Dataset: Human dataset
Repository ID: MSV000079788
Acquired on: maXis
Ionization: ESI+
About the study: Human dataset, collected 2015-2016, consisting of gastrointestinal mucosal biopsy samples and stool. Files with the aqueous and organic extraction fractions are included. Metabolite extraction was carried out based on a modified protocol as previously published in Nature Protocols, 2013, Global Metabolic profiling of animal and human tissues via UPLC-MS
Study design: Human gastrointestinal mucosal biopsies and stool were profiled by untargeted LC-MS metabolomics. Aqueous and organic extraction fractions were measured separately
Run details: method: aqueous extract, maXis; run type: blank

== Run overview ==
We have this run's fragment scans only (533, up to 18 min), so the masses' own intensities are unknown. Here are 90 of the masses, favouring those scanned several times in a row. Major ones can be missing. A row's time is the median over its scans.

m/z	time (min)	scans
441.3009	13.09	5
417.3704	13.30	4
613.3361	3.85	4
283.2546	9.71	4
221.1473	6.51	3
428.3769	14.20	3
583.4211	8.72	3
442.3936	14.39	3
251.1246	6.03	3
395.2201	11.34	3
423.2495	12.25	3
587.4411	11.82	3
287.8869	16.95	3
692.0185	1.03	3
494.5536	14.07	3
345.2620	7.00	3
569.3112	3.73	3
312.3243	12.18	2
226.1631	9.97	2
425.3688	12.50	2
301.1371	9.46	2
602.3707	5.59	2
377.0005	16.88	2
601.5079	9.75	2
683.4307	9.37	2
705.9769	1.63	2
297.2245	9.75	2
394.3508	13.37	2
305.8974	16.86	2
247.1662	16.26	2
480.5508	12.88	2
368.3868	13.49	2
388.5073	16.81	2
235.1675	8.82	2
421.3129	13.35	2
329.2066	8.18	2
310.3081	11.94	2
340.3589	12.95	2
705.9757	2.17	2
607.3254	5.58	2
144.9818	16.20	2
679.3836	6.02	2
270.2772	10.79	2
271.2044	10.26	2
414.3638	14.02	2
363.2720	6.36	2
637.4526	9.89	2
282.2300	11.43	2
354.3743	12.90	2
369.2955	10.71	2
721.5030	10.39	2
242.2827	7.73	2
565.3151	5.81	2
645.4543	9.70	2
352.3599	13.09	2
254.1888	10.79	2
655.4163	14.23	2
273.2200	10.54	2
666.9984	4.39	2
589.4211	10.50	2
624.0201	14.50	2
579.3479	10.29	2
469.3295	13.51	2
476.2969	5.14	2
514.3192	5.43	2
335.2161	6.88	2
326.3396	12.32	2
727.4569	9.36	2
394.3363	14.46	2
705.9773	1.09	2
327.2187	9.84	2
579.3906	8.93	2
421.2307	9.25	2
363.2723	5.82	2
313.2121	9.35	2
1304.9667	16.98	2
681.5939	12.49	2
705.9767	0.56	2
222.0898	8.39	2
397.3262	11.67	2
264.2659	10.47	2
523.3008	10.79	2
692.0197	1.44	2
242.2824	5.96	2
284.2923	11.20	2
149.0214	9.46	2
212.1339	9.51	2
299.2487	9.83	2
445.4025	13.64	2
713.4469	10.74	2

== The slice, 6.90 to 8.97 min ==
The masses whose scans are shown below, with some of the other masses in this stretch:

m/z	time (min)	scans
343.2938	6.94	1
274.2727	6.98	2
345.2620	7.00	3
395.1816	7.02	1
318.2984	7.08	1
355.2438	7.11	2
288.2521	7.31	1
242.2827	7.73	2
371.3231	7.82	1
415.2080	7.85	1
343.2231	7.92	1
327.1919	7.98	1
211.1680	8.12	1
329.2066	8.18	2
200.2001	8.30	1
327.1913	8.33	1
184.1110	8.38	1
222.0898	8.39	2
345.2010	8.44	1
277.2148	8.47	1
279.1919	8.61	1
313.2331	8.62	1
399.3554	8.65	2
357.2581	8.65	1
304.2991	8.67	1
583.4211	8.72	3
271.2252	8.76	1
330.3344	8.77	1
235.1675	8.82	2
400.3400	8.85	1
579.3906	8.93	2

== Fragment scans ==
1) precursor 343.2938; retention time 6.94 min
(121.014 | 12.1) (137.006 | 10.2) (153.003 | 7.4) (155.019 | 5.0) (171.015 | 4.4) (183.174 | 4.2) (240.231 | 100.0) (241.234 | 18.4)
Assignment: Ion formula C19H39N2O3+; adduct and structure open. Class: Carboxylic acids and derivatives.
Assigned peaks:
- 183.174 C12H23O+
- 240.231 C15H30NO+

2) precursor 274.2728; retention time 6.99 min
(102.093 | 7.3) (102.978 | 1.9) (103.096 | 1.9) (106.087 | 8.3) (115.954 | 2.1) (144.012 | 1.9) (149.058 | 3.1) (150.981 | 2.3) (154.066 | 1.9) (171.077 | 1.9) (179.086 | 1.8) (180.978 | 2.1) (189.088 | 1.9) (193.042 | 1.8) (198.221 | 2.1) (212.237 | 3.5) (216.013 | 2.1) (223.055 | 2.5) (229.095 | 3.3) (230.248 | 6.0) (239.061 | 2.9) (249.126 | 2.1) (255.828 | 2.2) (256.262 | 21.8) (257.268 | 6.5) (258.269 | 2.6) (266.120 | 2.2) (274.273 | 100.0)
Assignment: Best ion formula, uncertain: C16H36NO2+.
Candidates, with the chance of each:
- Lauryldiethanolamine, CCCCCCCCCCCCN(CCO)CCO as [M+H]+ 10%
- Palmitic acid, CCCCCCCCCCCCCCCC(=O)O as [M+NH4]+ 8%
- none of these 82%
Assigned peaks:
- 106.087 C4H12NO2+
- 198.221 C13H28N+ (C3H8O2 lost)
- 212.237 C14H30N+ (C2H6O2 lost)
- 230.248 C14H32NO+ (C2H4O lost)
- 256.262 C16H34NO+ (H2O lost)
- 274.273 C16H36NO2+ (precursor)

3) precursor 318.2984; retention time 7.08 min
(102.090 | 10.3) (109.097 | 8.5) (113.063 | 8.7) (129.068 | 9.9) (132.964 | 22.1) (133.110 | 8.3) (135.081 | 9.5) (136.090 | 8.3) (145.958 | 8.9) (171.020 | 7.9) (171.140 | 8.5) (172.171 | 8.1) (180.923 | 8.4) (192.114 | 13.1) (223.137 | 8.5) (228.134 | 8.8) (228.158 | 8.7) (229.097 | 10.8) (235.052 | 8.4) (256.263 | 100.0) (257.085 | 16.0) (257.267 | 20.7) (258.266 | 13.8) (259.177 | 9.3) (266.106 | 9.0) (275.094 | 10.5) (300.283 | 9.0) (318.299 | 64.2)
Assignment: Best ion formula, uncertain: C18H40NO3+.
Assigned peaks:
- 102.090 C5H12NO+
- 256.263 C16H34NO+ (C2H6O2 lost)
- 318.299 C18H40NO3+ (precursor)

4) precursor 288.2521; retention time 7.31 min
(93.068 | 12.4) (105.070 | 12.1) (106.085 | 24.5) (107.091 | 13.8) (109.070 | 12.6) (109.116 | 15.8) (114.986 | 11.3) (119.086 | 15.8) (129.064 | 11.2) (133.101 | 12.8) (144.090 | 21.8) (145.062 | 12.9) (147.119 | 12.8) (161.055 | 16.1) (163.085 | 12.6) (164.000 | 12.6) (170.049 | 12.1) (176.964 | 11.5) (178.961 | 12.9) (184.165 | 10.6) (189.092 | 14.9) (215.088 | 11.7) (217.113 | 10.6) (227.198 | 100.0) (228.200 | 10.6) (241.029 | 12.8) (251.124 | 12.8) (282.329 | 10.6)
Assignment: [M+H]+ of C16H33NO3; a weak lead is Lauryl diethanolamide, CCCCCCCCCCCC(=O)N(CCO)CCO or something close to it. Much of the strong signal is not assigned to this ion.

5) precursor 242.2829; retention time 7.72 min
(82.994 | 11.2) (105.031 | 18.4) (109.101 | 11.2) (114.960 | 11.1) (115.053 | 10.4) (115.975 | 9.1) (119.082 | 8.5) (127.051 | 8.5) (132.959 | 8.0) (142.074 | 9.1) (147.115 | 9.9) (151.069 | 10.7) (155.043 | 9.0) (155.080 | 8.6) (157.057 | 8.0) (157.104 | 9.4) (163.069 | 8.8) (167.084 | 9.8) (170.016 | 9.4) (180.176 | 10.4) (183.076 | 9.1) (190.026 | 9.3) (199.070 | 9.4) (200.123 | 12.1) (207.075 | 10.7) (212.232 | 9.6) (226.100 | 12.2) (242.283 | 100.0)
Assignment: Best ion formula, uncertain: C16H36N+.

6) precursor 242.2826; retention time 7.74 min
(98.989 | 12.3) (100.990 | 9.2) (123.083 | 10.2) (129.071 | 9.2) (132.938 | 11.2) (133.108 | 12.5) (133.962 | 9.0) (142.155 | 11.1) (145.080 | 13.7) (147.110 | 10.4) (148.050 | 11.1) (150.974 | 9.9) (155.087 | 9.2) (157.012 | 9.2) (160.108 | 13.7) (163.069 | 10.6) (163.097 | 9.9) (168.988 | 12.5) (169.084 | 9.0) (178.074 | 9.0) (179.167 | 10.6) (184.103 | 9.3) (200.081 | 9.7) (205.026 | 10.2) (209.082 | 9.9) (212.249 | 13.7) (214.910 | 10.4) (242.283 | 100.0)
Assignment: Best ion formula, uncertain: C16H36N+. Much of the strong signal is not assigned to this ion.

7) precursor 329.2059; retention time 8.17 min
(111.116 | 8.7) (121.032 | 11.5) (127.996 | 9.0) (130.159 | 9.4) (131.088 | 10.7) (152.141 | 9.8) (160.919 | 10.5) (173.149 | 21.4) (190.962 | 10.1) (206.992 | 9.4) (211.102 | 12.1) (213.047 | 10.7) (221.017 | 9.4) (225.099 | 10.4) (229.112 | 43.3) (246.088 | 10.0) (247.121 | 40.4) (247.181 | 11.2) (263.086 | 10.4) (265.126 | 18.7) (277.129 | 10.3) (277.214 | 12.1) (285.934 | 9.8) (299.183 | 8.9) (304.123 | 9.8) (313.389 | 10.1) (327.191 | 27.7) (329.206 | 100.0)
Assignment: By mass alone: 130.159 C8H20N+, 111.116 C8H15+. No confident formula. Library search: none.

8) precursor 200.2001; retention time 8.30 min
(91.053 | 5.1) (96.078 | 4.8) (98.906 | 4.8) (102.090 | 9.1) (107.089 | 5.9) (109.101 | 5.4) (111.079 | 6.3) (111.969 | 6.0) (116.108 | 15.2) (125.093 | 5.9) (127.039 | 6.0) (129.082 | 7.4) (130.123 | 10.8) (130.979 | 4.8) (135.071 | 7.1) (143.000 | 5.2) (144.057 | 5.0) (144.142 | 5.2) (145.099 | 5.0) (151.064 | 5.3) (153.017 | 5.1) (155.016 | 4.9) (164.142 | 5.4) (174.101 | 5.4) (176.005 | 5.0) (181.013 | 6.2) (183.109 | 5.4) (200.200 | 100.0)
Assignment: C12H26NO+; most likely C12H25NO as [M+H]+. No structure assigned.

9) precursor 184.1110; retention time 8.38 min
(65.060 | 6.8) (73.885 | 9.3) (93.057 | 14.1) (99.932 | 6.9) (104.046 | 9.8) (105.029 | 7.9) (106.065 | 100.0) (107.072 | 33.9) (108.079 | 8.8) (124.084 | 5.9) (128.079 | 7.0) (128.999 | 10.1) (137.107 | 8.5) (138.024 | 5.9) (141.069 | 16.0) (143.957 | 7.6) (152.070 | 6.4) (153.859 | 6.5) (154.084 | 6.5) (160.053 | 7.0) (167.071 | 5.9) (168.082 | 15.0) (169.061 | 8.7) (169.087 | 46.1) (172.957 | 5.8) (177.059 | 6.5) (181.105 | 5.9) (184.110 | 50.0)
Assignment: Neutral losses: C6H6 to 106.065. Tentative formulas, best first: C13H14N+ 0.93. If right, neutral C13H13N, [M+H]+. Under C13H14N+: fragments: 168.082 C12H10N+, 141.069 C11H9+, 106.065 C7H8N+. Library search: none.

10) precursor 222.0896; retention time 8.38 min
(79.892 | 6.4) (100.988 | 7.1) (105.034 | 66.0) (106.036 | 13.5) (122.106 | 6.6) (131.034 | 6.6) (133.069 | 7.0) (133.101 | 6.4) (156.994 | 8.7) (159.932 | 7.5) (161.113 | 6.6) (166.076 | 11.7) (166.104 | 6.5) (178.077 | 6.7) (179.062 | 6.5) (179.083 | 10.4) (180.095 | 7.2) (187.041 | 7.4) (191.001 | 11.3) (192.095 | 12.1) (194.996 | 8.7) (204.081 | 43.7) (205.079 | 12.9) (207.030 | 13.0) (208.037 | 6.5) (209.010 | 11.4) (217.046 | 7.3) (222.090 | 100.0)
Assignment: Best ion formula, uncertain: C15H12NO+. A better scan would help confirm this.

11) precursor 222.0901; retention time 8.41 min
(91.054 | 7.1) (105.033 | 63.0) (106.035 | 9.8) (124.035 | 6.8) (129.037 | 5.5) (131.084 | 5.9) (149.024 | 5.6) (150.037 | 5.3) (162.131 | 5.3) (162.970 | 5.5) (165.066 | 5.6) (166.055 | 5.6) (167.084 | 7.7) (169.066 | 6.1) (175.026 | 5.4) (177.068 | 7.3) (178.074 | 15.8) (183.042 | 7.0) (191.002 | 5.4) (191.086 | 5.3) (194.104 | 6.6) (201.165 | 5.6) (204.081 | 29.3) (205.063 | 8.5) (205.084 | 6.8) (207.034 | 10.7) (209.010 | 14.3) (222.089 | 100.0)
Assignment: C15H12NO+; most likely C15H11NO as [M+H]+. No structure assigned.
Candidates for C15H11NO [M+H]+, with the chance of each:
- 2,5-Diphenyloxazole, c1ccc(-c2cnc(-c3ccccc3)o2)cc1 31%
- 6-methylidene-5H-benzo[c][1]benzazepin-11-one, C=C1Nc2ccccc2C(=O)c2ccccc21 7%
- none of these 62%
Assigned peaks:
- 91.054 C7H7+
- 105.033 C7H5O+
- 167.084 C13H11+ (C2HNO lost)
- 169.066 C12H9O+ (C3H3N lost)
- 177.068 C14H9+ (CH3NO lost)
- 204.081 C15H10N+ (H2O lost)
- 205.063 C15H9O+ (NH3 lost)
- 222.089 C15H12NO+ (precursor)

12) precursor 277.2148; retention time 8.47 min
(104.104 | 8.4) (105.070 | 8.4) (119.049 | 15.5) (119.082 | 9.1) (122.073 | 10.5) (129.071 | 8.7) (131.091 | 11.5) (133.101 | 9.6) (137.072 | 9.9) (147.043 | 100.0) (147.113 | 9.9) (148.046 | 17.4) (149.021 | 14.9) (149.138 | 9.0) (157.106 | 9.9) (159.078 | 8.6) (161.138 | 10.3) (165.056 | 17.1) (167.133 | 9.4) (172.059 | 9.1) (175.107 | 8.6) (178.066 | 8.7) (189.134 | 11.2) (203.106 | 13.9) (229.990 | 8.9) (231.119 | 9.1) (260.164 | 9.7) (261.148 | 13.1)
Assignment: By mass alone: 133.101 C10H13+, 105.070 C8H9+. Tentative formulas, best first: C18H29O2+ 0.09. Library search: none.

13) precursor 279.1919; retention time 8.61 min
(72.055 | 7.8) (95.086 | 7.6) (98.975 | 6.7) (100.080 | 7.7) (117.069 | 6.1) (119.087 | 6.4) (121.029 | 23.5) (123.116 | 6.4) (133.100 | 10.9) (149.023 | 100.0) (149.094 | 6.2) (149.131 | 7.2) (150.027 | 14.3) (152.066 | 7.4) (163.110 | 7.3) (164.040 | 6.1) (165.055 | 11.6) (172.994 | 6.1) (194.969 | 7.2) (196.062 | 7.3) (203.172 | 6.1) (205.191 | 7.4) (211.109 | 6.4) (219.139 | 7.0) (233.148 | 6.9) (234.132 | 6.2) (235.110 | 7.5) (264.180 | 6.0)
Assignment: By mass alone: 95.086 C7H11+. No confident formula. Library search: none.

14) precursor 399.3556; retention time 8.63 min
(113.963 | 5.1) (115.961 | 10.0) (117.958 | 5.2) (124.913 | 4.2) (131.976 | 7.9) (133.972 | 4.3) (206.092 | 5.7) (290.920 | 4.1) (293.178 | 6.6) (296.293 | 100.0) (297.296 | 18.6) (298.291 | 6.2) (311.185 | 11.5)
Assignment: C23H47N2O3+; most likely C23H46N2O3 as [M+H]+. No structure assigned.
Candidates for C23H46N2O3 [M+H]+, with the chance of each:
- pendecamaine, CCCCCCCCCCCCCCCC(=O)NCCC[N+](C)(C)CC(=O)[O-] 50%
- none of these 50%
Assigned peaks:
- 296.293 C19H38NO+

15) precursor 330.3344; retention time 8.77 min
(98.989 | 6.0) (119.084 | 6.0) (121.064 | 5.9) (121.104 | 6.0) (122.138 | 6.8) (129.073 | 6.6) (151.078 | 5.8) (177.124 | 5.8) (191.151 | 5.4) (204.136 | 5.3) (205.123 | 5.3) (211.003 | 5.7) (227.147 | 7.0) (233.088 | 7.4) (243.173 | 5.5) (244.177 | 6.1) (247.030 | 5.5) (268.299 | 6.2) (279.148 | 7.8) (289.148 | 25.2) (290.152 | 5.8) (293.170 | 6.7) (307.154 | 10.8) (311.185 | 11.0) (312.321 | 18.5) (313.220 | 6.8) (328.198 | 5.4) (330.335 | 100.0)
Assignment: Best ion formula, uncertain: C20H44NO2+. A better scan would help confirm this.

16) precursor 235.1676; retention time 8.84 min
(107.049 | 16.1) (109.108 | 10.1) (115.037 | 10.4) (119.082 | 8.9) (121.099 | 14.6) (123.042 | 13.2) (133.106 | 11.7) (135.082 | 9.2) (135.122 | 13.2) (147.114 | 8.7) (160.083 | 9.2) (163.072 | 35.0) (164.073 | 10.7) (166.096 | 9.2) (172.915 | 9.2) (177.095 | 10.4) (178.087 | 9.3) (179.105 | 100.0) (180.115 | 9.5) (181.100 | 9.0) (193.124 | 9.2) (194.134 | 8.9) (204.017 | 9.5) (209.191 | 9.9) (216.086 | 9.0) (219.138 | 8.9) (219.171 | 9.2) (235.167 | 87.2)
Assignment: Best ion formula, uncertain: C15H23O2+.
Assigned peaks:
- 107.049 C7H7O+
- 121.099 C9H13+
- 123.042 C7H7O2+
- 179.105 C11H15O2+ (C4H8 lost)
- 219.138 C14H19O2+ (CH4 lost)
- 235.167 C15H23O2+ (precursor)

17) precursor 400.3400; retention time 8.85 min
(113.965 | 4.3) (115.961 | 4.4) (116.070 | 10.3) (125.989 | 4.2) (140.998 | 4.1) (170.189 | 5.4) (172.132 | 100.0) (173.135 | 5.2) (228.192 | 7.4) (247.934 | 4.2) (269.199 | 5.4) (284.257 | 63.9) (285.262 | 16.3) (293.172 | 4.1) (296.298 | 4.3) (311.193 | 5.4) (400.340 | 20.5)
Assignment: Tentative formulas, best first: C23H46NO4+ 0.62. Under C23H46NO4+: fragment formulas: 284.257 C17H34NO2+, 172.132 C9H18NO2+, 170.189 C11H24N+, 116.070 C5H10NO2+. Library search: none.

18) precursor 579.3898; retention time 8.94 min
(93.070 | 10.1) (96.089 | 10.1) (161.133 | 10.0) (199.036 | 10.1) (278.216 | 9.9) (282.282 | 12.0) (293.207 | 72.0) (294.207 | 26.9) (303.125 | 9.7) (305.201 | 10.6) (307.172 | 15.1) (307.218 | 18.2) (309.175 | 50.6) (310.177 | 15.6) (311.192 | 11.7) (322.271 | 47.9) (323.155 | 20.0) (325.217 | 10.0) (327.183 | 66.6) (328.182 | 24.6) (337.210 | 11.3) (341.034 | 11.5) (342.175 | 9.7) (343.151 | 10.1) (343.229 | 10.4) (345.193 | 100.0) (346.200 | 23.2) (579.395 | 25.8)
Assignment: By mass alone: 161.133 C12H17+, 93.070 C7H9+. No confident formula. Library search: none.

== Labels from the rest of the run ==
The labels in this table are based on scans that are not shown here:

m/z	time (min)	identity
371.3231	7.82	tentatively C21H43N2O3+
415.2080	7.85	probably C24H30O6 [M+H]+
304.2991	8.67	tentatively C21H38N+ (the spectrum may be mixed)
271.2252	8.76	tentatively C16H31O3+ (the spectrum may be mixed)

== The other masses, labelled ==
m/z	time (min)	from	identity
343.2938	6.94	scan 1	C19H39N2O3+
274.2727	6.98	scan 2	tentatively C16H36NO2+
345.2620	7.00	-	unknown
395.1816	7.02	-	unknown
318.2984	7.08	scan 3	tentatively C18H40NO3+
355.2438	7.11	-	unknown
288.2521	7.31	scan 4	tentatively Lauryl diethanolamide or an isomer, C16H33NO3 [M+H]+ (the spectrum may be mixed), usually a lab contaminant
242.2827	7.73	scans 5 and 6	tentatively C16H36N+
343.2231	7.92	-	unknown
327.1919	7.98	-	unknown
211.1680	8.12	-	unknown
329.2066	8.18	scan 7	unknown
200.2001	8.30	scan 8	probably C12H25NO [M+H]+
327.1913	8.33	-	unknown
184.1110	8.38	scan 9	unknown
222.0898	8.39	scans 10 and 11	probably C15H11NO [M+H]+
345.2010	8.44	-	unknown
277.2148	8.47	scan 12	unknown
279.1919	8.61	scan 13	unknown
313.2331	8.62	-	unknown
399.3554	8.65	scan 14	probably C23H46N2O3 [M+H]+
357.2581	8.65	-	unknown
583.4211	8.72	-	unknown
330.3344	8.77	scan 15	tentatively C20H44NO2+
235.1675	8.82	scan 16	tentatively C15H23O2+
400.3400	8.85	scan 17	unknown
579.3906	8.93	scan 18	unknown